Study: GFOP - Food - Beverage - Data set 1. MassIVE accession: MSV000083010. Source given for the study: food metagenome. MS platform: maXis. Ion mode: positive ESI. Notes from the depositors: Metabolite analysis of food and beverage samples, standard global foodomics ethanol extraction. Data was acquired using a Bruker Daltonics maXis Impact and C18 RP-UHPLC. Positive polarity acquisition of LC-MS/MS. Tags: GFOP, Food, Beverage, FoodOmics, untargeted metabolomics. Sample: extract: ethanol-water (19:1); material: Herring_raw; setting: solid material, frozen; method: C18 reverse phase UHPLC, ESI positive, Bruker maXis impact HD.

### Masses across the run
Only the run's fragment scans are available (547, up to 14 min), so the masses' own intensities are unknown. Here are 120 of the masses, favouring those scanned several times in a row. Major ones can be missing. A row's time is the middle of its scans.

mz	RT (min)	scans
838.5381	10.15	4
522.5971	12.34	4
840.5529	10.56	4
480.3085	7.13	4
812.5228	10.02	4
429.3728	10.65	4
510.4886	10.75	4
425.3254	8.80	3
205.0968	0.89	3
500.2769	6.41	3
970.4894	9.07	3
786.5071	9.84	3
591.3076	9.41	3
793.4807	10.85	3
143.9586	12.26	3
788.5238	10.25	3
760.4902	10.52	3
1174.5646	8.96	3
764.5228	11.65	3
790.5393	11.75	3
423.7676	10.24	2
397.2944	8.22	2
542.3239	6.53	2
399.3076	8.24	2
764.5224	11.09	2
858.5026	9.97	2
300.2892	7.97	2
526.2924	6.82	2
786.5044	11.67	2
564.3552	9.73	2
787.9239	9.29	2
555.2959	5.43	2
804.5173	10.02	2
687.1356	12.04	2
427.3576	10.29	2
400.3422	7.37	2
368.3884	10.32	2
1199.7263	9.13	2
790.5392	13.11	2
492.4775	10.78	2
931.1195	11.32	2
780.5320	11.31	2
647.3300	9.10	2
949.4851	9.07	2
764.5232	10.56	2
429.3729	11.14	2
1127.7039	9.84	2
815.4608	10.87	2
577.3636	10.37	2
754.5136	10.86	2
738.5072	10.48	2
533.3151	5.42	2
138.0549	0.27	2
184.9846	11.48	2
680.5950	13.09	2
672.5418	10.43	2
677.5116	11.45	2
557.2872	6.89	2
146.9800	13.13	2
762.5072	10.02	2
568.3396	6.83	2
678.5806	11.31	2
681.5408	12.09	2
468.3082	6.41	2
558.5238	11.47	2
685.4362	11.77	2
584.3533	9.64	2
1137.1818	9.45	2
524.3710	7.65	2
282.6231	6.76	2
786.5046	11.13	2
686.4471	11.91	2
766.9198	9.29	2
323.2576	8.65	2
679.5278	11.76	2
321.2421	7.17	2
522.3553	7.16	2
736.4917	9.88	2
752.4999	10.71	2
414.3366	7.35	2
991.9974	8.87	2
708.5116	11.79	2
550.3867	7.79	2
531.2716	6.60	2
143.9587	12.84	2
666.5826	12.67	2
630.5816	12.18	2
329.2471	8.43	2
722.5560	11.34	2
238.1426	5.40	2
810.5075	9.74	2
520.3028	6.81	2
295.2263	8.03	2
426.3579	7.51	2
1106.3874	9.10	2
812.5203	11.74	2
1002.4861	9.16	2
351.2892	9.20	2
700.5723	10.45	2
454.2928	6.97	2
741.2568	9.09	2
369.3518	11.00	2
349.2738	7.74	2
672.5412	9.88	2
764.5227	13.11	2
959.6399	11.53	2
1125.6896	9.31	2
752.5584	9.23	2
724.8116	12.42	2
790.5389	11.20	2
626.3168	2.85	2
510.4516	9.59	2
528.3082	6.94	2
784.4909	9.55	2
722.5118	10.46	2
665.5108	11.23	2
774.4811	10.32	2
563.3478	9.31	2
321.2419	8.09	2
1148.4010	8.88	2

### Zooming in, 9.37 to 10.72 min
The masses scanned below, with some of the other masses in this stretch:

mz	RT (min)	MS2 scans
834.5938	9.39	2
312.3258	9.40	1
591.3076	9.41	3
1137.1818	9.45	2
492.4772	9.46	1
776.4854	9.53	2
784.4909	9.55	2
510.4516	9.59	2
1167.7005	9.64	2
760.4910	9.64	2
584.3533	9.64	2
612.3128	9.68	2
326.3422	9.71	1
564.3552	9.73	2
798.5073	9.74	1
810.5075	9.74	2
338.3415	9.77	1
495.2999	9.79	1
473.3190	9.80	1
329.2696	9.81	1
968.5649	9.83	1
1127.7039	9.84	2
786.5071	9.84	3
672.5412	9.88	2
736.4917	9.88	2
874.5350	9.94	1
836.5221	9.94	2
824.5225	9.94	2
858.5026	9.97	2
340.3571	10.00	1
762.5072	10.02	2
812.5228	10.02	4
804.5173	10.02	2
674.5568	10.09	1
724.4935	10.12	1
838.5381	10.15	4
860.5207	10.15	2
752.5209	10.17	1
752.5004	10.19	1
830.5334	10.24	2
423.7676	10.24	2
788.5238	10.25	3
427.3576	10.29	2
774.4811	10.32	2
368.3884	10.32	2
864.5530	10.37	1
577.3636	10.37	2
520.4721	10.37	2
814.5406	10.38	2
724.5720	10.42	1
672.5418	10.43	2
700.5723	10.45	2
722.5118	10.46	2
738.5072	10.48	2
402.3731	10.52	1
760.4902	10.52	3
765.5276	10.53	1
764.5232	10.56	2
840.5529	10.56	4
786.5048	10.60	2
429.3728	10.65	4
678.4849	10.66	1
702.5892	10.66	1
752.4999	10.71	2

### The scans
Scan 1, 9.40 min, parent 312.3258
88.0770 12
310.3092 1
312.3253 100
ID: Composition C20H42NO+; not identified further. This scan alone may not settle the call.

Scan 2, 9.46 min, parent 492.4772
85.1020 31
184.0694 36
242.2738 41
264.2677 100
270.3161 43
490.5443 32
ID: Level 4: C32H62NO2+.
Peak formulas, by exact mass: m/z 85.1020 C6H13+; m/z 264.2677 C18H34N+; m/z 270.3161 C18H40N+

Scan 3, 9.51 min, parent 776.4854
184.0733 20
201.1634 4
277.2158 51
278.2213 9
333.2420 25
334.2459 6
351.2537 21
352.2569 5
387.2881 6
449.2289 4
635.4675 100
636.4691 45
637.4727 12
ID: Composition C43H71NO9P+; not identified further.
Peak formulas, by exact mass: m/z 184.0733 C5H15NO4P+; m/z 201.1634 C15H21+; m/z 277.2158 C18H29O2+; m/z 333.2420 C21H33O3+; m/z 351.2537 C21H35O4+; m/z 387.2881 C25H39O3+; m/z 449.2289 C21H38O8P+; m/z 635.4675 C41H63O5+

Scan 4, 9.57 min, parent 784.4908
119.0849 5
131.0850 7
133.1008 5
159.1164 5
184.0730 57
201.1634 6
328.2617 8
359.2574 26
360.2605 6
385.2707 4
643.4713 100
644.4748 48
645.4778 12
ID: Composition C45H71NO8P+; not identified further.
Peak formulas, by exact mass: m/z 119.0849 C9H11+; m/z 131.0850 C10H11+; m/z 133.1008 C10H13+; m/z 159.1164 C12H15+; m/z 184.0730 C5H15NO4P+; m/z 201.1634 C15H21+; m/z 359.2574 C23H35O3+; m/z 385.2707 C18H42O6P+; m/z 643.4713 C43H63O4+

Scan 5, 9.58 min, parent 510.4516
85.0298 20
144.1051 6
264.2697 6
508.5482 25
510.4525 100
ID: Best ion formula, uncertain: C31H60NO4+.

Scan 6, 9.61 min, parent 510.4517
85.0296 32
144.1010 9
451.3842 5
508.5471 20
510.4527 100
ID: Composition C31H60NO4+; not identified further.

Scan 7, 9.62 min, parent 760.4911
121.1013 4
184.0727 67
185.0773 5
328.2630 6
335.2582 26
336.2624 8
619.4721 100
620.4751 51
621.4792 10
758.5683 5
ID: Composition C43H71NO8P+; not identified further.
Peak formulas, by exact mass: m/z 121.1013 C9H13+; m/z 184.0727 C5H15NO4P+; m/z 328.2630 C22H34NO+; m/z 335.2582 C21H35O3+; m/z 619.4721 C41H63O4+

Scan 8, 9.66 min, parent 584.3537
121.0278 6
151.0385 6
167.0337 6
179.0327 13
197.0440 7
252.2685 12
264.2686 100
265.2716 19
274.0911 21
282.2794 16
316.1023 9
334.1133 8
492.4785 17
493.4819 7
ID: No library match. Candidate ion formulas, none certain: C29H50N3O9+ 0.21.

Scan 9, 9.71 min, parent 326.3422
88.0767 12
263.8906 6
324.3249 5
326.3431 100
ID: Best ion formula, uncertain: C21H44NO+. This scan alone may not settle the call.

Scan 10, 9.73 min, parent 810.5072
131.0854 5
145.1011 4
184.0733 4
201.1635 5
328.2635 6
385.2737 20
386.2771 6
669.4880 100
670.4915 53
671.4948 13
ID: [M+H]+ of PE 42:11, C47H72NO8P (rule-based lipid annotation).
Peak formulas, by exact mass: m/z 131.0854 C10H11+; m/z 145.1011 C11H13+; m/z 201.1635 C15H21+; m/z 328.2635 C22H34NO+; m/z 385.2737 C25H37O3+; m/z 669.4880 C45H65O4+

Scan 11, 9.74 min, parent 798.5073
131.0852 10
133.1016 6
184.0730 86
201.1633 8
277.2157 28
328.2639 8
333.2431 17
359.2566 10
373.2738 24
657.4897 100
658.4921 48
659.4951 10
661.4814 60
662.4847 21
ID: Formula only (level 4): ion C46H73NO8P+; adduct uncertain.
Peak formulas, by exact mass: m/z 131.0852 C10H11+; m/z 133.1016 C10H13+; m/z 184.0730 C5H15NO4P+; m/z 201.1633 C15H21+; m/z 277.2157 C18H29O2+; m/z 328.2639 C22H34NO+; m/z 333.2431 C21H33O3+; m/z 359.2566 C23H35O3+; m/z 373.2738 C24H37O3+; m/z 657.4897 C44H65O4+

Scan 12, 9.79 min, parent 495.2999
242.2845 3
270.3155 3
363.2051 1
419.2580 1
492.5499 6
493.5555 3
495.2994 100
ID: Best ion formula, uncertain: C33H39N2O2+. This scan alone may not settle the call.

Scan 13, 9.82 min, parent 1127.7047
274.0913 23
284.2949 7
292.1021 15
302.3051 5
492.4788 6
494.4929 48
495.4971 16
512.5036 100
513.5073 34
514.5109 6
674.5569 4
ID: Ion C55H103N2O21+, likely [M+H]+ of C55H102N2O21; structure open.
Structure candidates for C55H102N2O21 [M+H]+, most likely first: 29% GM3 d18:0/14:0, CCCCCCCCCCCCCCCC(O)C(COC1OC(CO)C(OC2OC(CO)C(O)C(OC3(C(=O)O)CC(O)C(NC(C)=O)C(C(O)C(O)CO)O3)C2O)C(O)C1O)NC(=O)CCCCCCCCCCCCC; 71% something else
Peak formulas, by exact mass: m/z 274.0913 C11H16NO7+; m/z 284.2949 C18H38NO+; m/z 292.1021 C11H18NO8+; m/z 302.3051 C18H40NO2+; m/z 492.4788 C32H62NO2+; m/z 494.4929 C32H64NO2+; m/z 512.5036 C32H66NO3+; m/z 674.5569 C38H76NO8+

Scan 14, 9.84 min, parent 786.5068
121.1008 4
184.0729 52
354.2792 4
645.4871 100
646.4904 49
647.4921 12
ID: Composition C45H73NO8P+; not identified further.
Peak formulas, by exact mass: m/z 121.1008 C9H13+; m/z 184.0729 C5H15NO4P+; m/z 354.2792 C24H36NO+; m/z 645.4871 C43H65O4+

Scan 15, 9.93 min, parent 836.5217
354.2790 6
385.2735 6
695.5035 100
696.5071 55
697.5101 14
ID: [M+H]+ of PE 44:12, C49H74NO8P (rule-based lipid annotation). Only the total of carbons and double bonds is known.
Peak formulas, by exact mass: m/z 354.2790 C24H36NO+; m/z 385.2735 C25H37O3+; m/z 695.5035 C47H67O4+

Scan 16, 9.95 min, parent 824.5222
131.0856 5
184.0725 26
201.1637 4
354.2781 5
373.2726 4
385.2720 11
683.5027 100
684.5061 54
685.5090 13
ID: Precursor ion composition C48H75NO8P+; no structure assigned.
Peak formulas, by exact mass: m/z 131.0856 C10H11+; m/z 184.0725 C5H15NO4P+; m/z 201.1637 C15H21+; m/z 373.2726 C24H37O3+; m/z 385.2720 C18H42O6P+; m/z 683.5027 C46H67O4+

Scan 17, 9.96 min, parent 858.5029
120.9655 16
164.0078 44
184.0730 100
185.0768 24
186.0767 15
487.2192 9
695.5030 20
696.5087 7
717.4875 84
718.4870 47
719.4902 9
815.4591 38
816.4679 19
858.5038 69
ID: Comes out with scan 15, and the two masses fit one molecule, C49H74NO8P, as [M+H]+ there and [M+Na]+ here. So this ion is probably C49H74NNaO8P+.
Peak formulas, by exact mass: m/z 164.0078 C2H8NNaO4P+; m/z 815.4591 C47H69NaO8P+ loss of C2H5N; m/z 816.4679 C47H70NaO8P+•; m/z 858.5038 C49H74NNaO8P+ precursor

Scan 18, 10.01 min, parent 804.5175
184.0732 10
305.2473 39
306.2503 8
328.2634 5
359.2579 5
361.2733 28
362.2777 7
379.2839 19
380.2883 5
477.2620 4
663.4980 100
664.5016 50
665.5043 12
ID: Best ion formula, uncertain: C45H75NO9P+.
Peak formulas, by exact mass: m/z 184.0732 C5H15NO4P+; m/z 305.2473 C20H33O2+; m/z 328.2634 C22H34NO+; m/z 359.2579 C23H35O3+; m/z 361.2733 C23H37O3+; m/z 379.2839 C23H39O4+; m/z 477.2620 C23H42O8P+; m/z 663.4980 C43H67O5+

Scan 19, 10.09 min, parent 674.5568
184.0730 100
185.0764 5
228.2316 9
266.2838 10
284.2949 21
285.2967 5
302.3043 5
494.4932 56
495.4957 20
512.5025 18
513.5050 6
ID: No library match. Formula: undetermined. Neutral losses: C6H10O5 to 512.5025, C6H12O6 to 494.4932.

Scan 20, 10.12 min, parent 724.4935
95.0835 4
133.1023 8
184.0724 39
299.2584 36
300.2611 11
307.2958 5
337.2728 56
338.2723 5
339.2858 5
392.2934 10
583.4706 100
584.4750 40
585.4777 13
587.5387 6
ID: Composition C40H71NO8P+; not identified further. This scan alone may not settle the call.

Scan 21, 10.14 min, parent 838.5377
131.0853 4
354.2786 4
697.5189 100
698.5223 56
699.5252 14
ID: [M+H]+ of PE 44:11, C49H76NO8P (rule-based lipid annotation).
Peak formulas, by exact mass: m/z 131.0853 C10H11+; m/z 354.2786 C24H36NO+; m/z 697.5189 C47H69O4+

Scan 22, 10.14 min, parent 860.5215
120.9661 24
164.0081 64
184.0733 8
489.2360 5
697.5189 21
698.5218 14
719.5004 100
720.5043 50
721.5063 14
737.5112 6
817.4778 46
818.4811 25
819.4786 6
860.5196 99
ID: Comes out with scan 21, and the two masses fit one molecule, C49H76NO8P, as [M+H]+ there and [M+Na]+ here. The ion is then C49H76NNaO8P+.
Peak formulas, by exact mass: m/z 164.0081 C2H8NNaO4P+; m/z 698.5218 C45H71NaO4+•; m/z 719.5004 C47H68NaO4+; m/z 817.4778 C47H71NaO8P+ loss of C2H5N; m/z 860.5196 C49H76NNaO8P+ precursor

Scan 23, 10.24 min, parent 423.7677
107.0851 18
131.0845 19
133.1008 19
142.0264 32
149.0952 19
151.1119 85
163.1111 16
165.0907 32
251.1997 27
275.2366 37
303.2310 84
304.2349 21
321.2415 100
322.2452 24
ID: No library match. Formula: undetermined. By mass alone: 151.1119 C10H15O+, 133.1008 C10H13+, 107.0851 C8H11+.

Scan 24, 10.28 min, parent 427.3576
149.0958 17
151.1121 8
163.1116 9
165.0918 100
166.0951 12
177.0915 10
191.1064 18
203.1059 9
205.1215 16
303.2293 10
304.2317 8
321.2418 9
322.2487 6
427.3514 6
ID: Ion C29H47O2+, likely [M+H]+ of C29H46O2; structure open.
Structure candidates for C29H46O2 [M+H]+, most likely first: 16% CC(C)=CCCC(C)=CCCC(C)CCCC1(C)CCc2c(C)c(O)c(C)c(C)c2O1; 84% something else
Peak formulas, by exact mass: m/z 149.0958 C10H13O+; m/z 151.1121 C10H15O+; m/z 163.1116 C11H15O+; m/z 165.0918 C10H13O2+; m/z 177.0915 C11H13O2+; m/z 191.1064 C12H15O2+; m/z 203.1059 C13H15O2+; m/z 205.1215 C13H17O2+

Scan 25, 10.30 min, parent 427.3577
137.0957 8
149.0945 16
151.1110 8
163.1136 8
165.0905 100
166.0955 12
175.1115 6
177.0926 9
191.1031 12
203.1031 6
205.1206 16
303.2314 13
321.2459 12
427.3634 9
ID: Ion C29H47O2+, likely [M+H]+ of C29H46O2; structure open.
Structure candidates for C29H46O2 [M+H]+, most likely first: 20% CC(C)=CCCC(C)=CCCC(C)CCCC1(C)CCc2c(C)c(O)c(C)c(C)c2O1; 11% Cc1c(C)c2c(c(C)c1O)CCC(C)(CCCC(C)CC=CC(C)C=CCC(C)C)O2; 4% C=CC(C(C)CCC=C(C)CCCC(C)C)C1(C)CCc2c(C)c(O)c(C)c(C)c2O1; 3% CC(C)=CCCC(C)CCCC(C)=CCCC1(C)CCc2c(C)c(O)c(C)c(C)c2O1 (in silico); 62% something else
Peak formulas, by exact mass: m/z 137.0957 C9H13O+; m/z 151.1110 C10H15O+; m/z 165.0905 C10H13O2+; m/z 175.1115 C12H15O+; m/z 303.2314 C20H31O2+

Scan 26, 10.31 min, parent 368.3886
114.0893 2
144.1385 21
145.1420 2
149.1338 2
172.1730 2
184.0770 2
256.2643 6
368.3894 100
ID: [M+H]+ of C24H49NO; a weak lead is 14-methyl-N-octylpentadecanamide, CCCCCCCCNC(=O)CCCCCCCCCCCCC(C)C or something close to it.
Peak formulas, by exact mass: m/z 144.1385 C8H18NO+; m/z 256.2643 C16H34NO+; m/z 368.3894 C24H50NO+ precursor

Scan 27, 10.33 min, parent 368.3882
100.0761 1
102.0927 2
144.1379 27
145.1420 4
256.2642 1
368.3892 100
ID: [M+H]+ of C24H49NO; a weak lead is 14-methyl-N-octylpentadecanamide, CCCCCCCCNC(=O)CCCCCCCCCCCCC(C)C or something close to it.
Peak formulas, by exact mass: m/z 100.0761 C5H10NO+; m/z 144.1379 C8H18NO+; m/z 256.2642 C16H34NO+; m/z 368.3892 C24H50NO+ precursor

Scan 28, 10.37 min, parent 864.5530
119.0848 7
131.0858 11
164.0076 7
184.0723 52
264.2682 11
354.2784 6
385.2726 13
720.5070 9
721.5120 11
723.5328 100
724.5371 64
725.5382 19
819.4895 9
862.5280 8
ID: Composition C51H79NO8P+; not identified further.
Peak formulas, by exact mass: m/z 119.0848 C9H11+; m/z 131.0858 C10H11+; m/z 264.2682 C18H34N+; m/z 354.2784 C24H36NO+

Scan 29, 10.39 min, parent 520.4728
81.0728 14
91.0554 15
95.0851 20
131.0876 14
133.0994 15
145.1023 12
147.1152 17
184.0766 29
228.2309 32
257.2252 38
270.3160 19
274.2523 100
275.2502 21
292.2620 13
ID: Best ion formula, uncertain: C33H62NO3+. This scan alone may not settle the call.

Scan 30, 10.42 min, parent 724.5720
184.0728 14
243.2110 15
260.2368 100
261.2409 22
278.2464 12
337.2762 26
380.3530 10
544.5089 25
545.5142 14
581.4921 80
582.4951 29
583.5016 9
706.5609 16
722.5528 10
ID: Tentatively the lipid HexCer 36:3;O2 (C42H77NO8, [M+H]+).
Peak formulas, by exact mass: m/z 243.2110 C18H27+; m/z 260.2368 C18H30N+; m/z 337.2762 C24H35N+•; m/z 380.3530 C24H46NO2+; m/z 544.5089 C36H66NO2+; m/z 545.5142 C33H69O5+; m/z 581.4921 C39H65O3+; m/z 706.5609 C42H76NO7+ loss of H2O

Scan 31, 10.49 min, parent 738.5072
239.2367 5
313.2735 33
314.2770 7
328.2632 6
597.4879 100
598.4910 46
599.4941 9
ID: PE 36:5, C41H72NO8P, [M+H]+; phosphatidylethanolamine by its class-specific fragments.
Peak formulas, by exact mass: m/z 239.2367 C16H31O+; m/z 313.2735 C19H37O3+; m/z 328.2632 C22H34NO+; m/z 597.4879 C39H65O4+

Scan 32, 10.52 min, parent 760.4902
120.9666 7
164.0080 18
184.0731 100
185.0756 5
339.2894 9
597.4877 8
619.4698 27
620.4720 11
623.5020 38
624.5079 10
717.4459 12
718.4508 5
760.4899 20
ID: Appears at about the same time as scan 31, and together they fit one molecule, C41H72NO8P, as [M+H]+ there and [M+Na]+ here. So this ion is probably C41H72NNaO8P+.
Peak formulas, by exact mass: m/z 164.0080 C2H8NNaO4P+; m/z 339.2894 C21H39O3+; m/z 623.5020 C39H68NaO4+; m/z 717.4459 C39H67NaO8P+ loss of C2H5N; m/z 760.4899 C41H72NNaO8P+ precursor

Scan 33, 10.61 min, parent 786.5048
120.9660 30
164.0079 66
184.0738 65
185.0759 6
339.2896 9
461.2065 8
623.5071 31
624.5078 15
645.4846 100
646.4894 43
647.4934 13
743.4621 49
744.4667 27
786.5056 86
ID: Composition C43H74NNaO8P+; not identified further. Likely class: Glycerophospholipids.
Peak formulas, by exact mass: m/z 164.0079 C2H8NNaO4P+; m/z 339.2896 C21H39O3+; m/z 461.2065 C23H35NaO6P+; m/z 645.4846 C41H66NaO4+; m/z 743.4621 C41H69NaO8P+ loss of C2H5N; m/z 786.5056 C43H74NNaO8P+ precursor

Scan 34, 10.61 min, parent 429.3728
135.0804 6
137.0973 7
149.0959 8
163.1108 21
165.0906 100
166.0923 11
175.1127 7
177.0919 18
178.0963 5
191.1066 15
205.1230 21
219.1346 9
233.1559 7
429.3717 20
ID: Composition C29H49O2+; not identified further. This scan alone may not settle the call.
Peak formulas, by exact mass: m/z 135.0804 C9H11O+; m/z 149.0959 C10H13O+; m/z 163.1108 C11H15O+; m/z 165.0906 C10H13O2+; m/z 175.1127 C12H15O+; m/z 177.0919 C11H13O2+; m/z 191.1066 C12H15O2+; m/z 205.1230 C13H17O2+; m/z 429.3717 C29H49O2+ precursor

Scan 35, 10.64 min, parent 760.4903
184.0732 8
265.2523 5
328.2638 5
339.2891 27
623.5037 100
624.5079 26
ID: Elutes with scan 31, and the two masses fit one molecule, C41H72NO8P, as [M+H]+ there and [M+Na]+ here. From this scan alone: Best ion formula, uncertain: C43H71NO8P+. This scan alone may not settle the call.
Peak formulas, by exact mass: m/z 184.0732 C5H15NO4P+; m/z 265.2523 C18H33O+; m/z 328.2638 C22H34NO+; m/z 339.2891 C21H39O3+; m/z 623.5037 C41H67O4+

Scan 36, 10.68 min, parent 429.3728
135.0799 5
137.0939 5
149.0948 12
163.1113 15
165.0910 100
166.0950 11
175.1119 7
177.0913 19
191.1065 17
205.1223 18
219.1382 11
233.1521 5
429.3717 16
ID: Ion C29H49O2+, likely [M+H]+ of C29H48O2; structure open.
Peak formulas, by exact mass: m/z 135.0799 C9H11O+; m/z 163.1113 C11H15O+; m/z 165.0910 C10H13O2+; m/z 175.1119 C12H15O+; m/z 177.0913 C11H13O2+; m/z 191.1065 C12H15O2+; m/z 205.1223 C13H17O2+; m/z 219.1382 C14H19O2+; m/z 429.3717 C29H49O2+ precursor

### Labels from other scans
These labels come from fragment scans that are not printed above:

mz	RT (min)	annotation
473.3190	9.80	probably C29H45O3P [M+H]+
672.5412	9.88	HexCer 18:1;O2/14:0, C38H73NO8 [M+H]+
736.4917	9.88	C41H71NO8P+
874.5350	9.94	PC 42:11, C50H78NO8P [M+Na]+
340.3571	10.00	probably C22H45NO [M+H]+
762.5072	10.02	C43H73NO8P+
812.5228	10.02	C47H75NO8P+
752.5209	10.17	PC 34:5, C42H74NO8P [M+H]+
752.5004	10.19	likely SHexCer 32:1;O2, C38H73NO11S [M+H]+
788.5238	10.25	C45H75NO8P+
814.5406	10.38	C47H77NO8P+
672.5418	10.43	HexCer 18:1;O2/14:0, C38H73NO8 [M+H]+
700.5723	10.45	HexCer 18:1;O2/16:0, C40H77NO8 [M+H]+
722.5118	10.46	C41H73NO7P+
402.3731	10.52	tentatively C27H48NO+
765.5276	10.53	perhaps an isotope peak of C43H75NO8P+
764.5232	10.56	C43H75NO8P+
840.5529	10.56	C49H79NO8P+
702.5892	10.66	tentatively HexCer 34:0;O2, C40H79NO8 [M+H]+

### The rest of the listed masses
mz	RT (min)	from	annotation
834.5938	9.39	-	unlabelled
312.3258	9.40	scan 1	probably C20H42NO+
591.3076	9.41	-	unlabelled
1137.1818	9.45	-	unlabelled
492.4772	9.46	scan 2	C32H62NO2+
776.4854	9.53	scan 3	C43H71NO9P+
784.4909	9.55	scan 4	C45H71NO8P+
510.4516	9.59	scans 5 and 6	tentatively C31H60NO4+
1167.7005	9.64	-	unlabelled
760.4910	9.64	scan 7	C43H71NO8P+
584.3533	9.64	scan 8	unlabelled
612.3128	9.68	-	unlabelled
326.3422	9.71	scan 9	tentatively C21H44NO+
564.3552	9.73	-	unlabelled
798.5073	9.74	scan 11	C46H73NO8P+
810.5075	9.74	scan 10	PE 42:11, C47H72NO8P [M+H]+
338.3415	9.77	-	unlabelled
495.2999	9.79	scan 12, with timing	tentatively C33H39N2O2+, though it may just be [M+Na]+ of the molecule that gives 473.3190 (C29H45O3P)
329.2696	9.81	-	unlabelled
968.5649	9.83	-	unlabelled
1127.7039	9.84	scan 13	probably C55H102N2O21 [M+H]+
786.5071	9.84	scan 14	C45H73NO8P+
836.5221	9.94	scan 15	PE 44:12, C49H74NO8P [M+H]+
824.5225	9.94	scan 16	C48H75NO8P+
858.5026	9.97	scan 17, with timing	probably [M+Na]+ of the molecule that gives 836.5221 (PE 44:12)
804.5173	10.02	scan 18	tentatively C45H75NO9P+
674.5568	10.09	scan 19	unlabelled
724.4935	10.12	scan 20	probably C40H71NO8P+
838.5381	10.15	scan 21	PE 44:11, C49H76NO8P [M+H]+
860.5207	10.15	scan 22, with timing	probably [M+Na]+ of the molecule that gives 838.5381 (PE 44:11)
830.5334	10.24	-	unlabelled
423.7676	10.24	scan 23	unlabelled
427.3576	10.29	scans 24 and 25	probably C29H46O2 [M+H]+
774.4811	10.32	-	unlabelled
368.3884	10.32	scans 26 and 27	tentatively 14-methyl-N-octylpentadecanamide or an isomer, C24H49NO [M+H]+
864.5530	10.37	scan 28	C51H79NO8P+
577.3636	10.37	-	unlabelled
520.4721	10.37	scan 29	tentatively C33H62NO3+
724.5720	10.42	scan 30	tentatively HexCer 36:3;O2, C42H77NO8 [M+H]+
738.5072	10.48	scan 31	PE 36:5, C41H72NO8P [M+H]+
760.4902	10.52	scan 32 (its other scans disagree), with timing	probably [M+Na]+ of the molecule that gives 738.5072 (PE 36:5)
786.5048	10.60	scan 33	C43H74NNaO8P+
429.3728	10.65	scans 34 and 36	probably C29H48O2 [M+H]+
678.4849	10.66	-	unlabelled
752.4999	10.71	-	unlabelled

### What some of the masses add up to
- At 9.94 min, 2 masses probably come from one molecule, PE 44:12 (C49H74NO8P): 836.5221 [M+H]+ and 858.5026 [M+Na]+.
- At 10.15 min, 2 masses probably come from one molecule, PE 44:11 (C49H76NO8P): 838.5381 [M+H]+ and 860.5207 [M+Na]+.
- At 10.48 min, 2 masses probably come from one molecule, PE 36:5 (C41H72NO8P): 738.5072 [M+H]+ and 760.4902 [M+Na]+.